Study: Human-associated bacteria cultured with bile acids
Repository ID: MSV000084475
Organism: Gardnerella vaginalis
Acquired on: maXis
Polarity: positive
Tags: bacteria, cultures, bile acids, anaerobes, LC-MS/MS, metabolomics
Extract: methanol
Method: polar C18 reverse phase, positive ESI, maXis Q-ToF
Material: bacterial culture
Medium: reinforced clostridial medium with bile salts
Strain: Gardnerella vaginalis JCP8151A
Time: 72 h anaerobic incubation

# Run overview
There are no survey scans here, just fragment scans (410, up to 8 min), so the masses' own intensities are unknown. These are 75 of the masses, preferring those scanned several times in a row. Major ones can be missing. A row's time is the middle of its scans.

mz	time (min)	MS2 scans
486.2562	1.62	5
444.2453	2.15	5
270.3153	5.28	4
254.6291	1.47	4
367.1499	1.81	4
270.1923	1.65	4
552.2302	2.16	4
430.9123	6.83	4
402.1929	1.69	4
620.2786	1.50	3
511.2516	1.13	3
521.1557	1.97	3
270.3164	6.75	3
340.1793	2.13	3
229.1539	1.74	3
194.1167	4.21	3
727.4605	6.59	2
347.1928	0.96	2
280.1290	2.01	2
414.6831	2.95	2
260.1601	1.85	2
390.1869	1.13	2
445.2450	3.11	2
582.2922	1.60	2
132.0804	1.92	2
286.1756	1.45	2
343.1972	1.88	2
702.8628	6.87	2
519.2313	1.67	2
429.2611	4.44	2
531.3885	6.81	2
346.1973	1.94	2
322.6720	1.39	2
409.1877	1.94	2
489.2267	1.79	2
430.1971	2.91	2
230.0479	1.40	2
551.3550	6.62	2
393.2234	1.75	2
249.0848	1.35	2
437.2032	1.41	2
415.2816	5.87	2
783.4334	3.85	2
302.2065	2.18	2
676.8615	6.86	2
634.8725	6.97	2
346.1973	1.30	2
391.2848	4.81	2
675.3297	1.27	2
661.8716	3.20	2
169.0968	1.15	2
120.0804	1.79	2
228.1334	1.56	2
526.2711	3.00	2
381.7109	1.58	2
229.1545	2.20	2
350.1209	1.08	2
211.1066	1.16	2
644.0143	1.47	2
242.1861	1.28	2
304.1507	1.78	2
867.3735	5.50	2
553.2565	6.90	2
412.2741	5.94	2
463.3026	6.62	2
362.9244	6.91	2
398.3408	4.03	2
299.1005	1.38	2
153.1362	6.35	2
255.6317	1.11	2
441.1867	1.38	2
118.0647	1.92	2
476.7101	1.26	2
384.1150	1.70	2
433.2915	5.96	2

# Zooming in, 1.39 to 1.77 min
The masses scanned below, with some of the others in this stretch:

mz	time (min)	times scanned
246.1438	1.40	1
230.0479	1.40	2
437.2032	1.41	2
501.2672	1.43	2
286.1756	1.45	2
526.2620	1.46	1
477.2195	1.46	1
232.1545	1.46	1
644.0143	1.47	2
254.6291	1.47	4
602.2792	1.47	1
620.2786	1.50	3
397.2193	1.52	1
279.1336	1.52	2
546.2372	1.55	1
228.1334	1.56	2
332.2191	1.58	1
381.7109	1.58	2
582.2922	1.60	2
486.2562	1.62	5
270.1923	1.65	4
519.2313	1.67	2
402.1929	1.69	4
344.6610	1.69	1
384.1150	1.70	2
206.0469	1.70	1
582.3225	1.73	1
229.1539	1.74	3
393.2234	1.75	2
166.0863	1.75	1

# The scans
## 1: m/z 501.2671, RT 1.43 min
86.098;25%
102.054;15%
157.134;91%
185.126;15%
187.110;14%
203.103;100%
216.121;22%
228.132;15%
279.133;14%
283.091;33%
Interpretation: Tentative composition C21H37N6O8+.
Fragment ions: 283.091 C10H13N5O5+•; 228.132 C5H18N5O5+; 187.110 C11H13N3+•; 157.134 C8H17N2O+

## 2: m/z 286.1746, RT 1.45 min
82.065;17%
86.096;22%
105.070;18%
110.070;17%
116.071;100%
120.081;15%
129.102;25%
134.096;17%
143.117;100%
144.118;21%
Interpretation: C13H24N3O4+; most likely C13H23N3O4 as [M+H]+. No structure assigned. A better scan would help confirm this.
Fragment ions: 143.117 C7H15N2O+; 134.096 C9H12N+; 129.102 C6H13N2O+; 120.081 C8H10N+; 116.071 C5H10NO2+; 110.070 C5H8N3+; 105.070 C8H9+; 86.096 C5H12N+; 82.065 C5H8N+
Possible structures for C13H23N3O4 [M+H]+ (probability): Gly-Leu-Pro, CC(C)CC(NC(=O)CN)C(=O)N1CCCC1C(=O)O, p=0.10; Gly-Ile-Pro, CCC(C)C(NC(=O)CN)C(=O)N1CCCC1C(=O)O, p=0.10; Ala-Val-Pro, CC(N)C(=O)NC(C(=O)N1CCCC1C(=O)O)C(C)C, p=0.09; CC(C)CC(N)C(=O)NCC(=O)N1CCCC1C(=O)O, p=0.09; Ile-Gly-Pro, CCC(C)C(N)C(=O)NCC(=O)N1CCCC1C(=O)O, p=0.06; something else, p=0.56

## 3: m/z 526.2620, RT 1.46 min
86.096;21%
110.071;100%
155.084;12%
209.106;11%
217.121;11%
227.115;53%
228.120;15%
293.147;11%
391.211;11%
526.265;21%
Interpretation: [M+H]+ of C22H35N7O8; a weak lead is CC(C)CC(NC(=O)CNC(=O)C(N)CCC(=O)O)C(=O)NC(Cc1cnc[nH]1)C(=O)NC(C)C(=O)O or something close to it.
Fragment ions: 526.265 precursor; 227.115 C9H15N4O3+; 217.121 C10H13N6+; 209.106 C14H13N2+; 110.071 C5H8N3+; 86.096 C5H12N+
Possible structures for C22H35N7O8 [M+H]+ (probability): CC(C)CC(NC(=O)CNC(=O)C(N)CCC(=O)O)C(=O)NC(Cc1cnc[nH]1)C(=O)NC(C)C(=O)O, p=0.13; something else, p=0.87

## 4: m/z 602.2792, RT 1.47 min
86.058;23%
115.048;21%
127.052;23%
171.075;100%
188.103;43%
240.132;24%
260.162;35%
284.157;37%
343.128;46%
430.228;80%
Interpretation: C24H40N7O11+; most likely C24H39N7O11 as [M+H]+. No structure assigned. A better scan would help confirm this.
Fragment ions: 343.128 C15H21NO8+•; 284.157 C8H22N5O6+; 260.162 C12H18N7+; 188.103 C7H14N3O3+; 171.075 C5H9N5O2+•

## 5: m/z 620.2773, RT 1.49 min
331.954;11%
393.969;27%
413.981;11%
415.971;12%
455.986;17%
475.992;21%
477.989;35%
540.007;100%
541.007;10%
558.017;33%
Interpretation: Composition C25H42N5O13+; not identified further. A better scan would help confirm this. Some main peaks are unassigned, so the spectrum may be mixed.

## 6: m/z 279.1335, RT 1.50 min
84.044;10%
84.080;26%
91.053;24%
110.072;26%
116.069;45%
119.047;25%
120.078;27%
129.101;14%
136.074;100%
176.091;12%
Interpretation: C14H19N2O4+; most likely C14H18N2O4 as [M+H]+. No structure assigned.
Fragment ions: 176.091 C7H14NO4+; 91.053 C7H7+; 84.044 C4H6NO+
Possible structures for C14H18N2O4 [M+H]+ (probability): tyrosyl-proline, NC(Cc1ccc(O)cc1)C(=O)N1CCCC1C(=O)O, p=0.14; something else, p=0.86

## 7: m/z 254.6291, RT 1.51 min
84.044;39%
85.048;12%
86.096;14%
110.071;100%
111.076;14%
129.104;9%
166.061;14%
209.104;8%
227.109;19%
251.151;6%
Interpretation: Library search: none. Formula: undetermined.

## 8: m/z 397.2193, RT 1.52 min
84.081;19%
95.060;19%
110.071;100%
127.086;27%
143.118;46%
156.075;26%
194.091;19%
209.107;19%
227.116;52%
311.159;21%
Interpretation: Tentative composition C17H29N6O5+.
Fragment ions: 227.116 C11H17NO4+•; 209.107 C14H13N2+; 143.118 C7H15N2O+; 127.086 C6H11N2O+; 110.071 C5H8N3+; 95.060 C5H7N2+; 84.081 C5H10N+

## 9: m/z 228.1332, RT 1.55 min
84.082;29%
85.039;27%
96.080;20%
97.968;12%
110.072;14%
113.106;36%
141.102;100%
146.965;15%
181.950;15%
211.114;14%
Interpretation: C10H18N3O3+; most likely C10H17N3O3 as [M+H]+. No structure assigned. A better scan would help confirm this.
Fragment ions: 141.102 C7H13N2O+; 110.072 C5H8N3+; 96.080 C6H10N+; 85.039 C3H5N2O+; 84.082 C5H10N+
Possible structures for C10H17N3O3 [M+H]+ (probability): CC(C)CC1NC(=O)C(CC(N)=O)NC1=O, p=0.12; Cordycedipeptide A, CCC(C)C1NC(=O)C(CC(N)=O)NC1=O, p=0.12; something else, p=0.76

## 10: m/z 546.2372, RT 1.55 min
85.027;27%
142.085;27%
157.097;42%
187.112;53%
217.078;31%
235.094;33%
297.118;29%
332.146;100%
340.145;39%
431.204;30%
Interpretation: Tentative composition C22H36N5O11+. A better scan would help confirm this.
Fragment ions: 431.204 C19H31N2O9+; 340.145 C10H22N5O8+; 332.146 C13H22N3O7+; 235.094 C11H13N3O3+•; 187.112 C13H15O+; 157.097 C7H13N2O2+

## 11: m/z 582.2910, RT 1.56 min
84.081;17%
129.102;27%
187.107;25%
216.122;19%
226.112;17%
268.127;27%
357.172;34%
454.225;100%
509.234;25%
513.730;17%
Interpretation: Tentative composition C25H40N7O9+. A better scan would help confirm this.
Fragment ions: 509.234 C22H33N6O8+; 454.225 C15H32N7O9+; 216.122 C10H18NO4+; 187.107 C8H15N2O3+; 129.102 C6H13N2O+; 84.081 C5H10N+

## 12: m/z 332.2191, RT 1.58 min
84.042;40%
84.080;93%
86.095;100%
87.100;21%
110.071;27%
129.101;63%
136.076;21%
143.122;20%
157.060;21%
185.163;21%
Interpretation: Tentative composition C15H30N3O5+. A better scan would help confirm this.

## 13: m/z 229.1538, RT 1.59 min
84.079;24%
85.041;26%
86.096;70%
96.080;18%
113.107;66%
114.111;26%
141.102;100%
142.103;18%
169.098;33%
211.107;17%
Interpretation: C11H21N2O3+; most likely C11H20N2O3 as [M+H]+. No structure assigned. A better scan would help confirm this.
Fragment ions: 141.102 C7H13N2O+; 113.107 C6H13N2+; 96.080 C6H10N+; 86.096 C5H12N+

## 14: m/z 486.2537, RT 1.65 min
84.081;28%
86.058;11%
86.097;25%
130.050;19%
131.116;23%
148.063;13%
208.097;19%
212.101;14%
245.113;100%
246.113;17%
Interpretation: Tentative composition C21H36N5O8+. A better scan would help confirm this.
Fragment ions: 246.113 C14H16NO3+; 245.113 C10H17N2O5+; 208.097 C11H14NO3+; 148.063 C6H6N5+; 130.050 C5H8NO3+; 86.097 C5H12N+; 84.081 C5H10N+

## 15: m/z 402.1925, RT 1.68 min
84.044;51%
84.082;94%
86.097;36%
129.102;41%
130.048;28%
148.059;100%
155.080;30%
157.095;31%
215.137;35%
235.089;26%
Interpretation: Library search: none. Formula: undetermined. Fragments with one fitting formula: 86.097 C5H12N+, 84.044 C4H6NO+.

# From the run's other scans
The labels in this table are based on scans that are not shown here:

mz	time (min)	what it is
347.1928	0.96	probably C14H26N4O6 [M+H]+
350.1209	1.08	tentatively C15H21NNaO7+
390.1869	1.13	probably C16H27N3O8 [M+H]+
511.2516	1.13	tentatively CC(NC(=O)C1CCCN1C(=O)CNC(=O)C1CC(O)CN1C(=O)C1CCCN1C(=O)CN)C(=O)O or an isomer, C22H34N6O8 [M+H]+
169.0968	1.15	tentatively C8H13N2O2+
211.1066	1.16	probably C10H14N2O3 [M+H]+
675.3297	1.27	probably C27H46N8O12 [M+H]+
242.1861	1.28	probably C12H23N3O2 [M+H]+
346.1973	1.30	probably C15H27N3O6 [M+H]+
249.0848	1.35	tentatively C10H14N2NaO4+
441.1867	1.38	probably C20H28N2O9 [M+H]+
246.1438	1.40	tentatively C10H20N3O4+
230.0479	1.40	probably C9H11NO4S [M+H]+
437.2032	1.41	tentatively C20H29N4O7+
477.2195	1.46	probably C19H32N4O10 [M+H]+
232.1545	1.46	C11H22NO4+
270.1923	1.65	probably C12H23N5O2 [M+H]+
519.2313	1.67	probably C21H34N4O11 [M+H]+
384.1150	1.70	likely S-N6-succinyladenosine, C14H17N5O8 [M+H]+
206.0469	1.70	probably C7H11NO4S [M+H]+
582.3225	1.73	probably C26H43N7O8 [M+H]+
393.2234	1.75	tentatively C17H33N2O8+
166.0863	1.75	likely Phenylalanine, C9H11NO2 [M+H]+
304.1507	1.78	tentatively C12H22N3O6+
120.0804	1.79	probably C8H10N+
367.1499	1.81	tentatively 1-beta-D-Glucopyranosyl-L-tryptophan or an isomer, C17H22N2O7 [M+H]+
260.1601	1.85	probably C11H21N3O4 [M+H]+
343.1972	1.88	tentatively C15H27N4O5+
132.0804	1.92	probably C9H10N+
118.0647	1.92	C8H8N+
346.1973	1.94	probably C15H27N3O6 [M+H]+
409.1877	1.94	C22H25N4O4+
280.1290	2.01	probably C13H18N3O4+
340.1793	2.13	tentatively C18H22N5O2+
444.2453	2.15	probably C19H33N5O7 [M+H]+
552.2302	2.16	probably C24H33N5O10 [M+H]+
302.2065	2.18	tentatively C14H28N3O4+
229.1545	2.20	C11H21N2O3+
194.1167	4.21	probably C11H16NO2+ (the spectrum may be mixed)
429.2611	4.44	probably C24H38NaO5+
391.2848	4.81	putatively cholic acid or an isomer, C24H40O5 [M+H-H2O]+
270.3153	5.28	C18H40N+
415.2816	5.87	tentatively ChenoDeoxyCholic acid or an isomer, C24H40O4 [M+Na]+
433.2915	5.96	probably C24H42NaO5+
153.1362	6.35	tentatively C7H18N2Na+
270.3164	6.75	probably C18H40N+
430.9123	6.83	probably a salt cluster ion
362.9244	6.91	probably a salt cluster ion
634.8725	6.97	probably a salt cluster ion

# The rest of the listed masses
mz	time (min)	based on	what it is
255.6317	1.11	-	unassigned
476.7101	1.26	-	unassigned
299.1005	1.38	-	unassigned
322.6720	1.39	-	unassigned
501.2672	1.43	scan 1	tentatively C21H37N6O8+
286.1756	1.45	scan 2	probably C13H23N3O4 [M+H]+
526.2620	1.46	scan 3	tentatively CC(C)CC(NC(=O)CNC(=O)C(N)CCC(=O)O)C(=O)NC(Cc1cnc[nH]1)C(=O)NC(C)C(=O)O or an isomer, C22H35N7O8 [M+H]+
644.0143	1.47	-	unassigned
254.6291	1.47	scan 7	unassigned
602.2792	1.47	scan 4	probably C24H39N7O11 [M+H]+
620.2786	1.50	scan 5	probably C25H42N5O13+ (the spectrum may be mixed)
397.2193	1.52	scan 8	tentatively C17H29N6O5+
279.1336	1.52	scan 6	probably C14H18N2O4 [M+H]+
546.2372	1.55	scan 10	tentatively C22H36N5O11+
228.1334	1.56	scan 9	probably C10H17N3O3 [M+H]+
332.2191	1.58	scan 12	tentatively C15H30N3O5+
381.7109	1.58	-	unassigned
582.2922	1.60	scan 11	tentatively C25H40N7O9+
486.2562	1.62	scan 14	tentatively C21H36N5O8+
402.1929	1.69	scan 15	unassigned
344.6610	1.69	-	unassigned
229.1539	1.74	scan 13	probably C11H20N2O3 [M+H]+
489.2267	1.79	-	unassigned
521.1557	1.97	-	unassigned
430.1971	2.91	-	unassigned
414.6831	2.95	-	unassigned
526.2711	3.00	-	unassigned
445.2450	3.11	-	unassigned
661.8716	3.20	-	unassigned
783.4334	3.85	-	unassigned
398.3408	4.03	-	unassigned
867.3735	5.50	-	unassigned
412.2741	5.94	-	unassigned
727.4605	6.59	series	likely an ethoxylated polymer, one of a series with steps of C2H4O
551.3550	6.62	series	likely an ethoxylated polymer, one of a series with steps of C2H4O
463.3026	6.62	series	likely an ethoxylated polymer, one of a series with steps of C2H4O
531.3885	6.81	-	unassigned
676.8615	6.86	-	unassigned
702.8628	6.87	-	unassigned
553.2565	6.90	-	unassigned